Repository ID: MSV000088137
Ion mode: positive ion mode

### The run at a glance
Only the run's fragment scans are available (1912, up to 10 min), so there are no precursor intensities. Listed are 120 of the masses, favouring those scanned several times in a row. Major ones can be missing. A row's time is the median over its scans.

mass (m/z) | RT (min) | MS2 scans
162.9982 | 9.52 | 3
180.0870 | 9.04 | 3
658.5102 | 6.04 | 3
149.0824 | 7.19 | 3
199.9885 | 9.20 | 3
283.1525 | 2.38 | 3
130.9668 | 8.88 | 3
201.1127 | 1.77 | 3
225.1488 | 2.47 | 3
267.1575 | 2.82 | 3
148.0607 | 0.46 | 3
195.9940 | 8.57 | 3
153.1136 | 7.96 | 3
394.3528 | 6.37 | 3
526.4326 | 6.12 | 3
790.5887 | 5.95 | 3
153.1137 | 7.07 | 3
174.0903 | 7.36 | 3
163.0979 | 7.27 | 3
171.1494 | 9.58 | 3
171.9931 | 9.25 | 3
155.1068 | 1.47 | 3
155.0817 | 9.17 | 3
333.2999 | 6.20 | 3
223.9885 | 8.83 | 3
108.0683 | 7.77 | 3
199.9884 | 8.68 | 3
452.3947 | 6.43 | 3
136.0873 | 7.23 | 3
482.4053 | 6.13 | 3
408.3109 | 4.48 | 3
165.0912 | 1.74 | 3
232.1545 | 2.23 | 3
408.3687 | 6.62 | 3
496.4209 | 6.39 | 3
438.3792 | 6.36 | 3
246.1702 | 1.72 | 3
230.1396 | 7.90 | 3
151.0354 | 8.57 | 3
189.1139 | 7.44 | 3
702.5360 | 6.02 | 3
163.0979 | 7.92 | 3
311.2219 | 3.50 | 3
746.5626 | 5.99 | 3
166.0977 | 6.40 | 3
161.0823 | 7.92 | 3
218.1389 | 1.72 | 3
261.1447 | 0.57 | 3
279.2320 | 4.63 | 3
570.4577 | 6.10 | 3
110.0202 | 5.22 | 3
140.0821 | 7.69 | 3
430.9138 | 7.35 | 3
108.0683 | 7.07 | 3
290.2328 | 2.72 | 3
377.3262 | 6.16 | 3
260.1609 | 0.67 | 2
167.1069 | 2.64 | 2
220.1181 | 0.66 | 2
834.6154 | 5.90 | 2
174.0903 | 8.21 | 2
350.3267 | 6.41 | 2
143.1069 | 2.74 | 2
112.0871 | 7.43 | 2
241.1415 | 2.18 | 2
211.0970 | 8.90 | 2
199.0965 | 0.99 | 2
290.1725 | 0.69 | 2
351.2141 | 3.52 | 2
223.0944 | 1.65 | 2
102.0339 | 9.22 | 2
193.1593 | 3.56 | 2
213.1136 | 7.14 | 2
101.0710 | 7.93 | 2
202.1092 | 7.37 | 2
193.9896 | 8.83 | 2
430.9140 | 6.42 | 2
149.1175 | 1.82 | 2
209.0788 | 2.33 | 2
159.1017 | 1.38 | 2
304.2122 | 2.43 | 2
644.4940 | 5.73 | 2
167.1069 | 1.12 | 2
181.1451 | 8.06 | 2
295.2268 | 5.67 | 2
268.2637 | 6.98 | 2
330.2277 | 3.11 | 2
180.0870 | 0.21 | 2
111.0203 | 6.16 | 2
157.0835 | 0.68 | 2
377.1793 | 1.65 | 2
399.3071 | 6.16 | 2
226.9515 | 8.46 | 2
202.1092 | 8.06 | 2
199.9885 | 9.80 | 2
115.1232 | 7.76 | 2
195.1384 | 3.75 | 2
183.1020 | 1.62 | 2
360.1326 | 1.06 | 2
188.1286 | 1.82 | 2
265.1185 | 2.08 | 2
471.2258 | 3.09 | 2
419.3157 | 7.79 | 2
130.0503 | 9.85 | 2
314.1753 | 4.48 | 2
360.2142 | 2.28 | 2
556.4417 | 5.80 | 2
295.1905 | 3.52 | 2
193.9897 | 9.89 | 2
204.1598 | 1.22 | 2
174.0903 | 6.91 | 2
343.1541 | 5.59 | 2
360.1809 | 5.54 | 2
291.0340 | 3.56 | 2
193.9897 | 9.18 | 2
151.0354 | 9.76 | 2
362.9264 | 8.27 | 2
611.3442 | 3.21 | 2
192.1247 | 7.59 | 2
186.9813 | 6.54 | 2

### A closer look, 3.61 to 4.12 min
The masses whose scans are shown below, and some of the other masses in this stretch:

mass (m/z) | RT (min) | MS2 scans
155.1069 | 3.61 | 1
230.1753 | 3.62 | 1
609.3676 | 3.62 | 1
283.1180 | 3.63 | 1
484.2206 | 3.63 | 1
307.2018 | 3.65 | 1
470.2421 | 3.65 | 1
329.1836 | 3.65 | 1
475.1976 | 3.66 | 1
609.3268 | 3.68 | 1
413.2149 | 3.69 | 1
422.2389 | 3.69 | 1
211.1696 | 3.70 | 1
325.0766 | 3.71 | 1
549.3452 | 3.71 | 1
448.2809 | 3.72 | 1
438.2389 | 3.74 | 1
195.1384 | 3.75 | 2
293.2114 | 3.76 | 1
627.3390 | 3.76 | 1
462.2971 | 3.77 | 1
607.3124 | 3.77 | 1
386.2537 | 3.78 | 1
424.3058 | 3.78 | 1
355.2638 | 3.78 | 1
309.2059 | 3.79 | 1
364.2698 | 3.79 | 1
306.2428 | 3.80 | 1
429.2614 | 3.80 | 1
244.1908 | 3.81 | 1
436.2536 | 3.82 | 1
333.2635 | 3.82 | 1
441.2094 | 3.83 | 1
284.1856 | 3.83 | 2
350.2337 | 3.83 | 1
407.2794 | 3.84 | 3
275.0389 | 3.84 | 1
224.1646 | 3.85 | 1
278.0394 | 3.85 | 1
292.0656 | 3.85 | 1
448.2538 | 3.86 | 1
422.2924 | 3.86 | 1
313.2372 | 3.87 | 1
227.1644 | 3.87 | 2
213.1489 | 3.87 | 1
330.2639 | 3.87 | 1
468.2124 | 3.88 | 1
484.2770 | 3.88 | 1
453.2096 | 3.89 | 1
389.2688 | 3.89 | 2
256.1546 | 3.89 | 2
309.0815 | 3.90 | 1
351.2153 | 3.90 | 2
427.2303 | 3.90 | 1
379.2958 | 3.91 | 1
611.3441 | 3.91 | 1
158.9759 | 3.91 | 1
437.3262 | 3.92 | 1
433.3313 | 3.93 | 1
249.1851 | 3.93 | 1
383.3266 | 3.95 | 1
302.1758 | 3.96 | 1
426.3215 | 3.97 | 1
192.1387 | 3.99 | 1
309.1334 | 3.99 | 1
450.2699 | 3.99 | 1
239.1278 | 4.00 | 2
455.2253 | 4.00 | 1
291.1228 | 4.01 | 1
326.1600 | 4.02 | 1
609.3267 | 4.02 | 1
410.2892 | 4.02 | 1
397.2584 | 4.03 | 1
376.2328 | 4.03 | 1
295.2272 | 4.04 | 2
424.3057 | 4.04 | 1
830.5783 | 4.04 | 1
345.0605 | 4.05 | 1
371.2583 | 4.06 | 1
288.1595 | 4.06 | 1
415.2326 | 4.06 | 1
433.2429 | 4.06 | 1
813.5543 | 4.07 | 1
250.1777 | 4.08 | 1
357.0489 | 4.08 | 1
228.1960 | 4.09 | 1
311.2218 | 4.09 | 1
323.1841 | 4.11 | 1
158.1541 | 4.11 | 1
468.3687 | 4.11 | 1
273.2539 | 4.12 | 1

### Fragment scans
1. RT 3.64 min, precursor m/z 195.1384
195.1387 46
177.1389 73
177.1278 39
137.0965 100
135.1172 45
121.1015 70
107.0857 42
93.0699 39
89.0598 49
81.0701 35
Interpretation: Composition C12H19O2+; not identified further. Confidence 1.00.
Annotated peaks:
  195.1387 = precursor
  177.1278 = C12H17O+ (loss of H2O)
  137.0965 = C9H13O+ (loss of C3H6O)
  135.1172 = C10H15+ (loss of C2H4O2)
  121.1015 = C9H13+ (loss of C3H6O2)
  107.0857 = C8H11+ (loss of C4H8O2)
  93.0699 = C7H9+
  81.0701 = C6H9+

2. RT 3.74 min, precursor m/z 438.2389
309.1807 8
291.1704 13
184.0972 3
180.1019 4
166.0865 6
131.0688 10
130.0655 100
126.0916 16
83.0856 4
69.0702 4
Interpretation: C25H32N3O4+; most likely C25H31N3O4 as [M+H]+. No structure assigned. Confidence 0.74.
Annotated peaks:
  309.1807 = C16H25N2O4+
  291.1704 = C16H23N2O3+
  166.0865 = C9H12NO2+
  130.0655 = C9H8N+
  126.0916 = C7H12NO+
  83.0856 = C6H11+

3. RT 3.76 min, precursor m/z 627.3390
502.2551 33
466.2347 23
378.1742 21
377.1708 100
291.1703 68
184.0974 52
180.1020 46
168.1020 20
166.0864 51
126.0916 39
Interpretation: C33H47N4O8+; most likely C33H46N4O8 as [M+H]+. No structure assigned. Confidence 0.77. Likely class: Tetrapyrroles and derivatives.
Annotated peaks:
  502.2551 = C26H36N3O7+
  466.2347 = C26H32N3O5+
  377.1708 = C19H25N2O6+
  291.1703 = C16H23N2O3+
  184.0974 = C9H14NO3+
  180.1020 = C10H14NO2+
  168.1020 = C9H14NO2+
  166.0864 = C9H12NO2+
  126.0916 = C7H12NO+

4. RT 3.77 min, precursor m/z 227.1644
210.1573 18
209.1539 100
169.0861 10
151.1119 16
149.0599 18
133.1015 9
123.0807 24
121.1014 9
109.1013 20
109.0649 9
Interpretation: Composition C13H23O3+; not identified further. Confidence 1.00.
Annotated peaks:
  209.1539 = C13H21O2+ (loss of H2O)
  169.0861 = C9H13O3+ (loss of C4H10)
  151.1119 = C10H15O+ (loss of C3H8O2)
  133.1015 = C10H13+
  123.0807 = C8H11O+
  121.1014 = C9H13+
  109.1013 = C8H13+
  109.0649 = C7H9O+

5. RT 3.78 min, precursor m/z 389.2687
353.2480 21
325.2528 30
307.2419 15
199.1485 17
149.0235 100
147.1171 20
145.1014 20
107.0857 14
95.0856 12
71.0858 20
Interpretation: Composition C24H37O4+; not identified further. Confidence 1.00. Likely class: Steroids and steroid derivatives. May be an in-source fragment.
Annotated peaks:
  353.2480 = C24H33O2+ (loss of 2 H2O)
  325.2528 = C23H33O+ (loss of CH2O2 + H2O)
  307.2419 = C23H31+
  199.1485 = C15H19+
  149.0235 = C8H5O3+
  147.1171 = C11H15+
  145.1014 = C11H13+
  107.0857 = C8H11+
  95.0856 = C7H11+
  71.0858 = C5H11+

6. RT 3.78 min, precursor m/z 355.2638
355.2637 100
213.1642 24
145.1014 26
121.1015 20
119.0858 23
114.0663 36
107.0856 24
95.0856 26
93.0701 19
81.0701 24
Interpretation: Composition C24H35O2+; not identified further. Confidence 1.00. Likely class: Steroids and steroid derivatives. May be an in-source fragment.
Annotated peaks:
  355.2637 = precursor
  213.1642 = C16H21+
  145.1014 = C11H13+
  121.1015 = C9H13+
  119.0858 = C9H11+
  107.0856 = C8H11+
  95.0856 = C7H11+
  93.0701 = C7H9+
  81.0701 = C6H9+

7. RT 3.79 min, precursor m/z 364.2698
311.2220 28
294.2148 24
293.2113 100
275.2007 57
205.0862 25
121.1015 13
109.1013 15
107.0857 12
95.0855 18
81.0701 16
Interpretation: C18H38NO6+; most likely C18H34O6 as [M+NH4]+. No structure assigned. Confidence 0.95. Likely class: Fatty Acyls.
Annotated peaks:
  311.2220 = C18H31O4+ (loss of 2 H2O + NH3)
  293.2113 = C18H29O3+
  275.2007 = C18H27O2+
  121.1015 = C9H13+
  109.1013 = C8H13+
  107.0857 = C8H11+
  95.0855 = C7H11+
  81.0701 = C6H9+

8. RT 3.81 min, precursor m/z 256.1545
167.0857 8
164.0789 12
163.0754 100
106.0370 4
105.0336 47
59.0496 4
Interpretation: C13H22NO4+; most likely C13H18O4 as [M+NH4]+. No structure assigned. Confidence 0.97. Likely class: Benzene and substituted derivatives.
Chance of each structure for C13H18O4 [M+NH4]+:
  1-(2-hydroxypropoxy)propan-2-yl benzoate, CC(O)COCC(C)OC(=O)c1ccccc1: 13%
  1-(1-hydroxypropan-2-yloxy)propan-2-yl benzoate, CC(CO)OCC(C)OC(=O)c1ccccc1: 10%
  2-(2-hydroxypropoxy)propyl benzoate, CC(O)COC(C)COC(=O)c1ccccc1: 4%
  2-(1-hydroxypropan-2-yloxy)propyl benzoate, CC(CO)OC(C)COC(=O)c1ccccc1: 3%
  not listed: 70%
Annotated peaks:
  167.0857 = C13H11+
  163.0754 = C10H11O2+
  105.0336 = C7H5O+
  59.0496 = C3H7O+

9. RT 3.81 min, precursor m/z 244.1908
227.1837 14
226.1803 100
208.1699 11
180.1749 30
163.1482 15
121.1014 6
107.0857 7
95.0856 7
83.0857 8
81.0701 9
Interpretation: C13H26NO3+; most likely C13H25NO3 as [M+H]+. No structure assigned. Confidence 0.98. Likely class: Fatty Acyls.
Chance of each structure for C13H25NO3 [M+H]+:
  13-amino-13-oxotridecanoic acid, NC(=O)CCCCCCCCCCCC(=O)O (in silico): 21%
  not listed: 79%
Annotated peaks:
  226.1803 = C13H24NO2+ (loss of H2O)
  208.1699 = C13H22NO+ (loss of 2 H2O)
  180.1749 = C12H22N+ (loss of CH2O2 + H2O)
  163.1482 = C12H19+
  121.1014 = C9H13+
  107.0857 = C8H11+
  95.0856 = C7H11+
  83.0857 = C6H11+
  81.0701 = C6H9+

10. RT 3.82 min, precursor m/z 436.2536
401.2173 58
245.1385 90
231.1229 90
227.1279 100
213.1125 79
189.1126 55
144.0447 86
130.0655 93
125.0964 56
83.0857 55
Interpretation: Composition C20H38NO9+; not identified further. Confidence 0.99. Likely class: Glycerolipids.
Annotated peaks:
  401.2173 = C20H33O8+ (loss of H2O + NH3)
  245.1385 = C12H21O5+
  231.1229 = C11H19O5+
  227.1279 = C12H19O4+
  213.1125 = C11H17O4+
  189.1126 = C9H17O4+
  125.0964 = C8H13O+
  83.0857 = C6H11+

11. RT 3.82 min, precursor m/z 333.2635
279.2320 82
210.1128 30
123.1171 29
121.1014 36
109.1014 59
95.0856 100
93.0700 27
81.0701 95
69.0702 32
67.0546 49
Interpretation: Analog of FA 18:1;O2; mass difference +18.0106, +H2O. Ion formula C18H37O5+. Most simply water added: a hydrated form, or a less dehydrated ion of the same compound, position undetermined. The formula is firmer than the structure.
Annotated peaks:
  279.2320 = C18H31O2+ (loss of 3 H2O)
  123.1171 = C9H15+
  121.1014 = C9H13+
  109.1014 = C8H13+
  95.0856 = C7H11+
  93.0700 = C7H9+
  81.0701 = C6H9+
  69.0702 = C5H9+
  67.0546 = C5H7+

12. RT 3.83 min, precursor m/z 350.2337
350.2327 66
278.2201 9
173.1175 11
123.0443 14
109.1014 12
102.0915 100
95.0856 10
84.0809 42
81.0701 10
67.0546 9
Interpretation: Candidate ion formulas, none certain: C20H32NO4+, score 0.80. Assuming C20H32NO4+: fragment formulas: 173.1175 C9H17O3+, 123.0443 C7H7O2+, 109.1014 C8H13+, 102.0915 C5H12NO+, 95.0856 C7H11+, 84.0809 C5H10N+, 81.0701 C6H9+, 67.0546 C5H7+. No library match.

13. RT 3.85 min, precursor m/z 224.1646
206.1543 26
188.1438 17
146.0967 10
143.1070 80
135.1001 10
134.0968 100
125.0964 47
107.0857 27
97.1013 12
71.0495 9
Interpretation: Composition C13H22NO2+; not identified further. Confidence 1.00.
Annotated peaks:
  206.1543 = C13H20NO+ (loss of H2O)
  188.1438 = C13H18N+ (loss of 2 H2O)
  146.0967 = C10H12N+
  143.1070 = C8H15O2+ (loss of C5H7N)
  134.0968 = C9H12N+ (loss of C4H10O2)
  125.0964 = C8H13O+ (loss of C5H9NO)
  107.0857 = C8H11+
  97.1013 = C7H13+
  71.0495 = C4H7O+

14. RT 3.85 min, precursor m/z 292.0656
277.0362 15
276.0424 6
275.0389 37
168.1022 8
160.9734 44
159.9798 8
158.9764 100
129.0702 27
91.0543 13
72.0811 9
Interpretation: Composition C16H16Cl2N+; not identified further. Confidence 0.99.
Annotated peaks:
  275.0389 = C16H13Cl2+ (loss of NH3)
  158.9764 = C7H5Cl2+
  129.0702 = C10H9+
  91.0543 = C7H7+
  72.0811 = C4H10N+

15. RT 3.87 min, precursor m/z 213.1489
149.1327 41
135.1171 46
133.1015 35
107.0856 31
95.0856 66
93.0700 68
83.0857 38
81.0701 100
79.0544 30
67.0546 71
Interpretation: Composition C12H21O3+; not identified further. Confidence 1.00.
Annotated peaks:
  149.1327 = C11H17+ (loss of CH2O2 + H2O)
  135.1171 = C10H15+ (loss of C2H6O3)
  133.1015 = C10H13+
  107.0856 = C8H11+
  95.0856 = C7H11+
  93.0700 = C7H9+
  83.0857 = C6H11+
  81.0701 = C6H9+
  79.0544 = C6H7+
  67.0546 = C5H7+

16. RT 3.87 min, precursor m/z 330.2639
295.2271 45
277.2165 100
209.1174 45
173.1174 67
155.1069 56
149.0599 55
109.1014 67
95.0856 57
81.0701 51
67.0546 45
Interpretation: C18H36NO4+; most likely C18H32O4 as [M+NH4]+. No structure assigned. Confidence 0.94.
Annotated peaks:
  295.2271 = C18H31O3+ (loss of H2O + NH3)
  277.2165 = C18H29O2+ (loss of 2 H2O + NH3)
  173.1174 = C9H17O3+
  155.1069 = C9H15O2+
  149.0599 = C9H9O2+
  109.1014 = C8H13+
  95.0856 = C7H11+
  81.0701 = C6H9+
  67.0546 = C5H7+

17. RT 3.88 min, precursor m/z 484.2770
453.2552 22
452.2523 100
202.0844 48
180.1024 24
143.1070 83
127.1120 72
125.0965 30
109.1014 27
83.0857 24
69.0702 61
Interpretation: Precursor loses CH4O to 452.2523. Low-mass fragments fit 143.1070 C8H15O2+, 127.1120 C8H15O+, 125.0965 C8H13O+, 109.1014 C8H13+, 83.0857 C6H11+, 69.0702 C5H9+. No formula scored well. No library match.

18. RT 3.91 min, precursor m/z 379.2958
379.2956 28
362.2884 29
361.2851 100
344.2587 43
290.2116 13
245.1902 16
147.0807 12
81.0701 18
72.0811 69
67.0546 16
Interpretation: Composition C22H39N2O3+; not identified further. Confidence 1.00.
Annotated peaks:
  379.2956 = precursor
  361.2851 = C22H37N2O2+ (loss of H2O)
  344.2587 = C22H34NO2+ (loss of H2O + NH3)
  290.2116 = C18H28NO2+ (loss of C4H11NO)
  245.1902 = C17H25O+
  147.0807 = C10H11O+
  81.0701 = C6H9+
  72.0811 = C4H10N+
  67.0546 = C5H7+

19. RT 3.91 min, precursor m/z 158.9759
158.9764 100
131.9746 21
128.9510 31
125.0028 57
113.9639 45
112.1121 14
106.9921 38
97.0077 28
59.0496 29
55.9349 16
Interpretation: No formula scored well. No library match.

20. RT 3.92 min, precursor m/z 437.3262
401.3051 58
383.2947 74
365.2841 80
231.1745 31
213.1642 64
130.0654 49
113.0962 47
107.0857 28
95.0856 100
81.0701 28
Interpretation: C26H45O5+; most likely C26H44O5 as [M+H]+. No structure assigned. Confidence 0.77.
Annotated peaks:
  401.3051 = C26H41O3+ (loss of 2 H2O)
  383.2947 = C26H39O2+ (loss of 3 H2O)
  365.2841 = C26H37O+
  231.1745 = C16H23O+
  213.1642 = C16H21+
  113.0962 = C7H13O+
  107.0857 = C8H11+
  95.0856 = C7H11+
  81.0701 = C6H9+

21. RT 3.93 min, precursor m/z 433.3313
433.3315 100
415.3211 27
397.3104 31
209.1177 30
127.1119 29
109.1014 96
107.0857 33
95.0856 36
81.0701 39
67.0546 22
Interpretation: Composition C27H45O4+; not identified further. Confidence 1.00.
Annotated peaks:
  433.3315 = precursor
  415.3211 = C27H43O3+ (loss of H2O)
  397.3104 = C27H41O2+ (loss of 2 H2O)
  209.1177 = C12H17O3+
  127.1119 = C8H15O+
  109.1014 = C8H13+
  107.0857 = C8H11+
  95.0856 = C7H11+
  81.0701 = C6H9+
  67.0546 = C5H7+

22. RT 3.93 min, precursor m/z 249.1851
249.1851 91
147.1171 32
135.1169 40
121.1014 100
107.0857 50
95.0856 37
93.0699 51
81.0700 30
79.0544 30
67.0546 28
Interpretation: Composition C16H25O2+; not identified further. Confidence 1.00.
Annotated peaks:
  249.1851 = precursor
  147.1171 = C11H15+
  135.1169 = C10H15+
  121.1014 = C9H13+
  107.0857 = C8H11+
  95.0856 = C7H11+
  93.0699 = C7H9+
  81.0700 = C6H9+
  79.0544 = C6H7+
  67.0546 = C5H7+

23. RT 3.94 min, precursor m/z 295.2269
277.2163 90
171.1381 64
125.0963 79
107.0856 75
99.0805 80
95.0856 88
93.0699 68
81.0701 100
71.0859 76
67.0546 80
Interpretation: Composition C18H31O3+; not identified further. Confidence 1.00.
Annotated peaks:
  277.2163 = C18H29O2+ (loss of H2O)
  171.1381 = C10H19O2+
  125.0963 = C8H13O+
  107.0856 = C8H11+
  99.0805 = C6H11O+
  95.0856 = C7H11+
  93.0699 = C7H9+
  81.0701 = C6H9+
  71.0859 = C5H11+
  67.0546 = C5H7+

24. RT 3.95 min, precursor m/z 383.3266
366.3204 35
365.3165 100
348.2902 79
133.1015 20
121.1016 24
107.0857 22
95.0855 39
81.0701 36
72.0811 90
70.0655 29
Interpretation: C22H43N2O3+; most likely C22H42N2O3 as [M+H]+. No structure assigned. Confidence 0.79.
Annotated peaks:
  365.3165 = C22H41N2O2+ (loss of H2O)
  348.2902 = C22H38NO2+ (loss of H2O + NH3)
  133.1015 = C10H13+
  121.1016 = C9H13+
  107.0857 = C8H11+
  95.0855 = C7H11+
  81.0701 = C6H9+
  72.0811 = C4H10N+
  70.0655 = C4H8N+

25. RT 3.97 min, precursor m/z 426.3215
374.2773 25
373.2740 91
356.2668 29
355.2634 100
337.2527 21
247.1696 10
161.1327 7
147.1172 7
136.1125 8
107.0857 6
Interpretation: Neutral formula C24H40O5 ([M+NH4]+); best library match cholic acid, SMILES CC(CCC(=O)O)C1CCC2C3C(O)CC4CC(O)CCC4(C)C3CC(O)C12C.
Annotated peaks:
  373.2740 = C24H37O3+ (loss of 2 H2O + NH3)
  355.2634 = C24H35O2+
  337.2527 = C24H33O+
  161.1327 = C12H17+
  147.1172 = C11H15+
  107.0857 = C8H11+

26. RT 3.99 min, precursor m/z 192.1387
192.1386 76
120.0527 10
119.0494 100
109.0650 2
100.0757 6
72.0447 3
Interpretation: Neutral formula C12H17NO ([M+H]+); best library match DEET, SMILES CCN(CC)C(=O)c1cccc(C)c1. (Benzenoids > Benzene and substituted derivatives).
Annotated peaks:
  192.1386 = precursor
  119.0494 = C8H7O+ (loss of C4H11N)
  109.0650 = C7H9O+ (loss of C5H9N)
  100.0757 = C5H10NO+ (loss of C7H8)
  72.0447 = C3H6NO+

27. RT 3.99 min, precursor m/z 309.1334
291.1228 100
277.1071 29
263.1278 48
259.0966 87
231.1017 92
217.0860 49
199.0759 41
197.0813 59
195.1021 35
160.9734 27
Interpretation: C16H21O6+; most likely C16H20O6 as [M+H]+. No structure assigned. Confidence 0.95. Likely class: Prenol lipids.
Annotated peaks:
  291.1228 = C16H19O5+ (loss of H2O)
  277.1071 = C15H17O5+ (loss of CH4O)
  263.1278 = C15H19O4+ (loss of CH2O2)
  259.0966 = C15H15O4+
  231.1017 = C14H15O3+ (loss of C2H6O3)
  217.0860 = C13H13O3+ (loss of C3H8O3)
  199.0759 = C13H11O2+
  197.0813 = C10H13O4+
  195.1021 = C11H15O3+

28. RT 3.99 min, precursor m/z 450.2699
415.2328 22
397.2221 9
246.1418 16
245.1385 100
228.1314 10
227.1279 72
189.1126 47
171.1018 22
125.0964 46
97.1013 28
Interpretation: Best ion formula, uncertain: C21H40NO9+.
Annotated peaks:
  415.2328 = C21H35O8+ (loss of H2O + NH3)
  397.2221 = C21H33O7+ (loss of 2 H2O + NH3)
  245.1385 = C12H21O5+
  227.1279 = C12H19O4+
  189.1126 = C9H17O4+
  171.1018 = C9H15O3+
  125.0964 = C8H13O+
  97.1013 = C7H13+

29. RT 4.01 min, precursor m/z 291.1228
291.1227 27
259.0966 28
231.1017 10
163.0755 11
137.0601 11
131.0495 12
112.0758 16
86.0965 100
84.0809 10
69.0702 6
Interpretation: Precursor loses CH4O to 259.0966, C2H4O2 to 231.1017. Low-mass fragments fit 137.0601 C8H9O2+, 112.0758 C6H10NO+, 86.0965 C5H12N+, 84.0809 C5H10N+, 69.0702 C5H9+. No formula scored well. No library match.

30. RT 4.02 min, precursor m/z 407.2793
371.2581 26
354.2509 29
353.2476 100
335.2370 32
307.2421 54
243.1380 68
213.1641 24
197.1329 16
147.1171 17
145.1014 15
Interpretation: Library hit: 3-alpha-7-beta-12-keto; C24H38O5; [M+H]+; C12(C)C(=O)CC3C(C(O)CC4CC(O)CCC43C)C1CCC2C(C)CCC(=O)O. Class: Steroids and steroid derivatives.
Annotated peaks:
  371.2581 = C24H35O3+ (loss of 2 H2O)
  353.2476 = C24H33O2+ (loss of 3 H2O)
  335.2370 = C24H31O+
  307.2421 = C23H31+
  213.1641 = C16H21+
  197.1329 = C15H17+
  147.1171 = C11H15+
  145.1014 = C11H13+

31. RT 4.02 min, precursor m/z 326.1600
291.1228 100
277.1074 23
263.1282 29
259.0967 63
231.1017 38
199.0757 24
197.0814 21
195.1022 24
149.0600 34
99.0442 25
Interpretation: Elutes with scan 27, and the two masses fit one molecule, C16H20O6, as [M+H]+ there and [M+NH4]+ here. The ion is then C16H24NO6+.
Chance of each structure for C16H20O6 [M+NH4]+:
  COC1=C(OC)C(=O)C(CCC2(C)CCC(=O)O2)=C(C)C1=O: 16%
  COC1=C(OC)C(=O)C(CC=C(C)CCC(=O)O)=C(C)C1=O: 8%
  not listed: 76%
Annotated peaks:
  291.1228 = C16H19O5+ (loss of H2O + NH3)
  277.1074 = C15H17O5+
  263.1282 = C15H19O4+ (loss of CH5NO2)
  259.0967 = C15H15O4+
  231.1017 = C14H15O3+
  199.0757 = C13H11O2+
  197.0814 = C10H13O4+
  195.1022 = C11H15O3+
  149.0600 = C9H9O2+
  99.0442 = C5H7O2+

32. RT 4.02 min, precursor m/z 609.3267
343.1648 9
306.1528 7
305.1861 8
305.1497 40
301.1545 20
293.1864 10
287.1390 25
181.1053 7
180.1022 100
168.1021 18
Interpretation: C33H45N4O7+; most likely C33H44N4O7 as [M+H]+. No structure assigned. Confidence 0.95. Likely class: Tetrapyrroles and derivatives.
Annotated peaks:
  343.1648 = C19H23N2O4+
  305.1861 = C17H25N2O3+
  305.1497 = C16H21N2O4+
  301.1545 = C17H21N2O3+
  293.1864 = C16H25N2O3+
  287.1390 = C16H19N2O3+
  180.1022 = C10H14NO2+
  168.1021 = C9H14NO2+

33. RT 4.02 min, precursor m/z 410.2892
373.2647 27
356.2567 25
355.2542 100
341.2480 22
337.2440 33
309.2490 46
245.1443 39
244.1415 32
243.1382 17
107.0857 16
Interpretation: Low-mass fragments fit 107.0857 C8H11+. No formula scored well. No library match.

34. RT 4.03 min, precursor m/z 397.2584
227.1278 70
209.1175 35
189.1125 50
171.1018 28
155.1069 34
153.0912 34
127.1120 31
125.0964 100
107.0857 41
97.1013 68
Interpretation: The ion is best explained as C22H37O6+.
Annotated peaks:
  227.1278 = C12H19O4+
  209.1175 = C12H17O3+
  189.1125 = C9H17O4+
  171.1018 = C9H15O3+
  155.1069 = C9H15O2+
  153.0912 = C9H13O2+
  127.1120 = C8H15O+
  125.0964 = C8H13O+
  107.0857 = C8H11+
  97.1013 = C7H13+

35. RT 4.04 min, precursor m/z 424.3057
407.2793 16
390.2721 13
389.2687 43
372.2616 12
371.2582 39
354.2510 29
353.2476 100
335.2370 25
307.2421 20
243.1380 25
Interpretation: [M+NH4]+ of C24H38O5; best candidate, uncertain: 7-Ketodeoxycholic acid, CC(CCC(=O)O)C1CCC2C3C(=O)CC4CC(O)CCC4(C)C3CC(O)C12C. Confidence 0.64. Likely class: Steroids and steroid derivatives.
Chance of each structure for C24H38O5 [M+NH4]+:
  7-Ketodeoxycholic acid, CC(CCC(=O)O)C1CCC2C3C(=O)CC4CC(O)CCC4(C)C3CC(O)C12C: 64%
  not listed: 36%
Annotated peaks:
  407.2793 = C24H39O5+ (loss of NH3)
  389.2687 = C24H37O4+ (loss of H2O + NH3)
  371.2582 = C24H35O3+ (loss of 2 H2O + NH3)
  353.2476 = C24H33O2+
  335.2370 = C24H31O+
  307.2421 = C23H31+

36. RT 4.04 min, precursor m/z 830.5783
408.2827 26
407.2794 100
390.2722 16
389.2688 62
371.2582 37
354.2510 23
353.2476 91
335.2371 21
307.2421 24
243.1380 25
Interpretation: Elutes with scan 35, and together they fit one molecule, C24H38O5, as [M+NH4]+ there and [2M+NH4]+ here. That would make the ion C48H80NO10+.
Annotated peaks:
  407.2794 = C24H39O5+
  389.2688 = C24H37O4+
  371.2582 = C24H35O3+
  353.2476 = C24H33O2+
  335.2371 = C24H31O+
  307.2421 = C23H31+
  243.1380 = C16H19O2+

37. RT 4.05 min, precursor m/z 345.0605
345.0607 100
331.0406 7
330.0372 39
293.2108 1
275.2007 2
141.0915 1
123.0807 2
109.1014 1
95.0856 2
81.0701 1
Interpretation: Composition C17H13O8+; not identified further. Confidence 0.99.
Annotated peaks:
  345.0607 = precursor
  330.0372 = C16H10O8+•

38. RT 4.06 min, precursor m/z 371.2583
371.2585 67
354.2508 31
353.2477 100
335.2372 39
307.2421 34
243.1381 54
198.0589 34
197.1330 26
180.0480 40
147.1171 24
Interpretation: Comes out with scan 35, and together they fit one molecule, C24H38O5, as [M+NH4]+ there and [M+H-2H2O]+ here. The ion is then C24H35O3+.
Annotated peaks:
  371.2585 = precursor
  353.2477 = C24H33O2+ (loss of H2O)
  335.2372 = C24H31O+ (loss of 2 H2O)
  307.2421 = C23H31+ (loss of CH2O2 + H2O)
  243.1381 = C16H19O2+
  197.1330 = C15H17+
  147.1171 = C11H15+

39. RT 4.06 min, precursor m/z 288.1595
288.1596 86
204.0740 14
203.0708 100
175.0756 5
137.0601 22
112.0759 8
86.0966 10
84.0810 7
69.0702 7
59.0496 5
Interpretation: Composition C17H22NO3+; not identified further. Confidence 1.00. Likely class: Phenols.
Annotated peaks:
  288.1596 = precursor
  203.0708 = C12H11O3+ (loss of C5H11N)
  175.0756 = C11H11O2+
  137.0601 = C8H9O2+
  112.0759 = C6H10NO+
  86.0966 = C5H12N+
  84.0810 = C5H10N+
  69.0702 = C5H9+
  59.0496 = C3H7O+

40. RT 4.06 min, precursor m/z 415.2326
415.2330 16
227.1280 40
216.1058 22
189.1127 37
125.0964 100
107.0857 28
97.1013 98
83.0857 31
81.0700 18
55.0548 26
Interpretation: Composition C21H35O8+; not identified further. Confidence 0.94.
Annotated peaks:
  415.2330 = precursor
  227.1280 = C12H19O4+
  189.1127 = C9H17O4+
  125.0964 = C8H13O+
  107.0857 = C8H11+
  97.1013 = C7H13+
  83.0857 = C6H11+
  81.0700 = C6H9+
  55.0548 = C4H7+

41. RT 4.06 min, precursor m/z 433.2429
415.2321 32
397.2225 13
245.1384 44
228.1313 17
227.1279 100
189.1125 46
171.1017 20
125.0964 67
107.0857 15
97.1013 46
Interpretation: Best ion formula, uncertain: C21H37O9+.
Annotated peaks:
  415.2321 = C21H35O8+ (loss of H2O)
  397.2225 = C21H33O7+ (loss of 2 H2O)
  245.1384 = C12H21O5+
  227.1279 = C12H19O4+
  189.1125 = C9H17O4+
  171.1017 = C9H15O3+
  125.0964 = C8H13O+
  107.0857 = C8H11+
  97.1013 = C7H13+

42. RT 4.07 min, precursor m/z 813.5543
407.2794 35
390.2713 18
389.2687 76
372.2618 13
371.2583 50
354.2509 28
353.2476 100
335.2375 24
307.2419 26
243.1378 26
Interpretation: Composition C48H77O10+; not identified further. Confidence 1.00. Likely class: Steroids and steroid derivatives.
Annotated peaks:
  407.2794 = C24H39O5+
  389.2687 = C24H37O4+
  371.2583 = C24H35O3+
  353.2476 = C24H33O2+
  335.2375 = C24H31O+
  307.2419 = C23H31+
  243.1378 = C16H19O2+

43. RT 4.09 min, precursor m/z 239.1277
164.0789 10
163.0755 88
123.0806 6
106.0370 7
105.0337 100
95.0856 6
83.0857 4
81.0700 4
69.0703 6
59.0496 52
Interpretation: C13H19O4+; most likely C13H18O4 as [M+H]+. No structure assigned. Confidence 0.97.
Chance of each structure for C13H18O4 [M+H]+:
  1-(2-hydroxypropoxy)propan-2-yl benzoate, CC(O)COCC(C)OC(=O)c1ccccc1: 10%
  not listed: 90%
Annotated peaks:
  163.0755 = C10H11O2+ (loss of C3H8O2)
  123.0806 = C8H11O+
  105.0337 = C7H5O+
  95.0856 = C7H11+
  83.0857 = C6H11+
  81.0700 = C6H9+
  69.0703 = C5H9+
  59.0496 = C3H7O+

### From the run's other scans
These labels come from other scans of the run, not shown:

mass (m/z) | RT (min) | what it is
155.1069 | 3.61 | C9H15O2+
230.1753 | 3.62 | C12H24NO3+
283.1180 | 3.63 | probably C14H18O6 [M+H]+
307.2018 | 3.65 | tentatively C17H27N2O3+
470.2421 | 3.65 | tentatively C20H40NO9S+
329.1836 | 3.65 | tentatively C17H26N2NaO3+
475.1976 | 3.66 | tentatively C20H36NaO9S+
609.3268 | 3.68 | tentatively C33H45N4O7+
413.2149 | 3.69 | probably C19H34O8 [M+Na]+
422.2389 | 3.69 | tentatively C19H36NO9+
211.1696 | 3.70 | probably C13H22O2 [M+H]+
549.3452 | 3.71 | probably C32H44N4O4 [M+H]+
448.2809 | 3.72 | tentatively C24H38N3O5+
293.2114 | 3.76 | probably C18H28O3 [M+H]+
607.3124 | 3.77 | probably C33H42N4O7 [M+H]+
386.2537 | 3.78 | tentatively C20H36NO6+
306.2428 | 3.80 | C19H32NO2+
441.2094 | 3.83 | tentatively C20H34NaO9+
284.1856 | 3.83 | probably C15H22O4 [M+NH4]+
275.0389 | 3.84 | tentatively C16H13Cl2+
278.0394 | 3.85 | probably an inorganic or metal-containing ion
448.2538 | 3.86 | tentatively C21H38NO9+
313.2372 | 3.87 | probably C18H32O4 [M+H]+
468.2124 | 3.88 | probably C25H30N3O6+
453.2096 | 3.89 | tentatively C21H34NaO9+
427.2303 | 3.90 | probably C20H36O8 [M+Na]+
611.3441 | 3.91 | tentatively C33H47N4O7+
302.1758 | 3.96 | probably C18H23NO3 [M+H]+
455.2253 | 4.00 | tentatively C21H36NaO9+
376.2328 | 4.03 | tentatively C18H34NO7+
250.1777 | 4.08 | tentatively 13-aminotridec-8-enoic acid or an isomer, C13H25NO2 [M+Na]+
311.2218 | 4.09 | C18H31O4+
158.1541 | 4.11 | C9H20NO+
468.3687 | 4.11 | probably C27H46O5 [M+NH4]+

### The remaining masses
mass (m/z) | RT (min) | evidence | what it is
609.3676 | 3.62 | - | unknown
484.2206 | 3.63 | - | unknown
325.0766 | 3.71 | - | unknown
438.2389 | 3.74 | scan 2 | probably C25H31N3O4 [M+H]+
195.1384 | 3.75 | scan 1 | C12H19O2+
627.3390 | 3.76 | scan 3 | probably C33H46N4O8 [M+H]+
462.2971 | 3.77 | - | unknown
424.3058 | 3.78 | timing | probably [M+NH4]+ of the molecule that gives 407.2794 (putatively 3-alpha-7-beta-12-keto)
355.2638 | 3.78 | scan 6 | C24H35O2+
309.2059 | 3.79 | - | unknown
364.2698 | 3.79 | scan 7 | probably C18H34O6 [M+NH4]+
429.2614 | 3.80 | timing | probably [M+Na]+ of the molecule that gives 407.2794 (putatively 3-alpha-7-beta-12-keto)
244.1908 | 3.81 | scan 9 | probably C13H25NO3 [M+H]+
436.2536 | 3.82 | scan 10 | C20H38NO9+
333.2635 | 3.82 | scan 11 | C18H37O5+
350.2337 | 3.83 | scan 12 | unknown
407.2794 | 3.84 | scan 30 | putatively 3-alpha-7-beta-12-keto, C24H38O5 [M+H]+
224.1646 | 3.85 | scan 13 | C13H22NO2+
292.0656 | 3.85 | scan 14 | C16H16Cl2N+
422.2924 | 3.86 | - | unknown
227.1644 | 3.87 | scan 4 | C13H23O3+
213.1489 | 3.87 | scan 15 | C12H21O3+
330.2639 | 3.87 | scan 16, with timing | probably [M+NH4]+ of the molecule that gives 313.2372 (C18H32O4)
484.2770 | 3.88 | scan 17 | unknown
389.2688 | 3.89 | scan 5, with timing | probably [M+H-H2O]+ of the molecule that gives 407.2794 (putatively 3-alpha-7-beta-12-keto)
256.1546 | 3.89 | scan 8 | probably C13H18O4 [M+NH4]+
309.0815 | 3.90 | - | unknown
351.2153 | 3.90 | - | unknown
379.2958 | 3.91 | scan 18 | C22H39N2O3+
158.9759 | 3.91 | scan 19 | unknown
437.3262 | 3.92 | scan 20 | probably C26H44O5 [M+H]+
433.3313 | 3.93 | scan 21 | C27H45O4+
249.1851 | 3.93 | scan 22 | C16H25O2+
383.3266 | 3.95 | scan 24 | probably C22H42N2O3 [M+H]+
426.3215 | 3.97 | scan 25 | putatively cholic acid, C24H40O5 [M+NH4]+
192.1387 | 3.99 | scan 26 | putatively DEET, C12H17NO [M+H]+
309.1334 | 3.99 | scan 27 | probably C16H20O6 [M+H]+
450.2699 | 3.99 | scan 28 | tentatively C21H40NO9+
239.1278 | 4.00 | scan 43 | probably C13H18O4 [M+H]+
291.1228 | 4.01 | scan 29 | unknown
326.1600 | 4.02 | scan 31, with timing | probably [M+NH4]+ of the molecule that gives 309.1334 (C16H20O6)
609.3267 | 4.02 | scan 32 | probably C33H44N4O7 [M+H]+
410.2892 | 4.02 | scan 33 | unknown
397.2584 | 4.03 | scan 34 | C22H37O6+
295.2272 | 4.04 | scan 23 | C18H31O3+
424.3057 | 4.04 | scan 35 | tentatively 7-Ketodeoxycholic acid, C24H38O5 [M+NH4]+
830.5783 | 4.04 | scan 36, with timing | probably [2M+NH4]+ of the molecule that gives 424.3057 (tentatively 7-Ketodeoxycholic acid)
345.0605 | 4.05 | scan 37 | C17H13O8+
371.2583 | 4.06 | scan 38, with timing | probably [M+H-2H2O]+ of the molecule that gives 424.3057 (tentatively 7-Ketodeoxycholic acid)
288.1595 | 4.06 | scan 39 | C17H22NO3+
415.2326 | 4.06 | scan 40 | C21H35O8+
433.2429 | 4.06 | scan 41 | tentatively C21H37O9+
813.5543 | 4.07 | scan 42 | C48H77O10+
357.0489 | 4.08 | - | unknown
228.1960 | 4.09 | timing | probably [M+H]+ of the molecule that gives 250.1777 (tentatively 13-aminotridec-8-enoic acid or an isomer)
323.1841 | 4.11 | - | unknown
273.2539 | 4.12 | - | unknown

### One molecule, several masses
- At 3.84 min, 4 masses probably come from one molecule, putatively 3-alpha-7-beta-12-keto (C24H38O5): 407.2794 [M+H]+, 429.2614 [M+Na]+, 424.3058 [M+NH4]+ and 389.2688 [M+H-H2O]+.
- At 3.87 min, 2 masses probably come from one molecule, C18H32O4: 313.2372 [M+H]+ and 330.2639 [M+NH4]+.
- At 3.99 min, 2 masses probably come from one molecule, C16H20O6: 309.1334 [M+H]+ and 326.1600 [M+NH4]+.
- At 4.04 min, 3 masses probably come from one molecule, tentatively 7-Ketodeoxycholic acid (C24H38O5): 424.3057 [M+NH4]+, 371.2583 [M+H-2H2O]+ and 830.5783 [2M+NH4]+.
- At 4.08 min, 2 masses probably come from one molecule, tentatively 13-aminotridec-8-enoic acid or an isomer (C13H25NO2): 250.1777 [M+Na]+ and 228.1960 [M+H]+.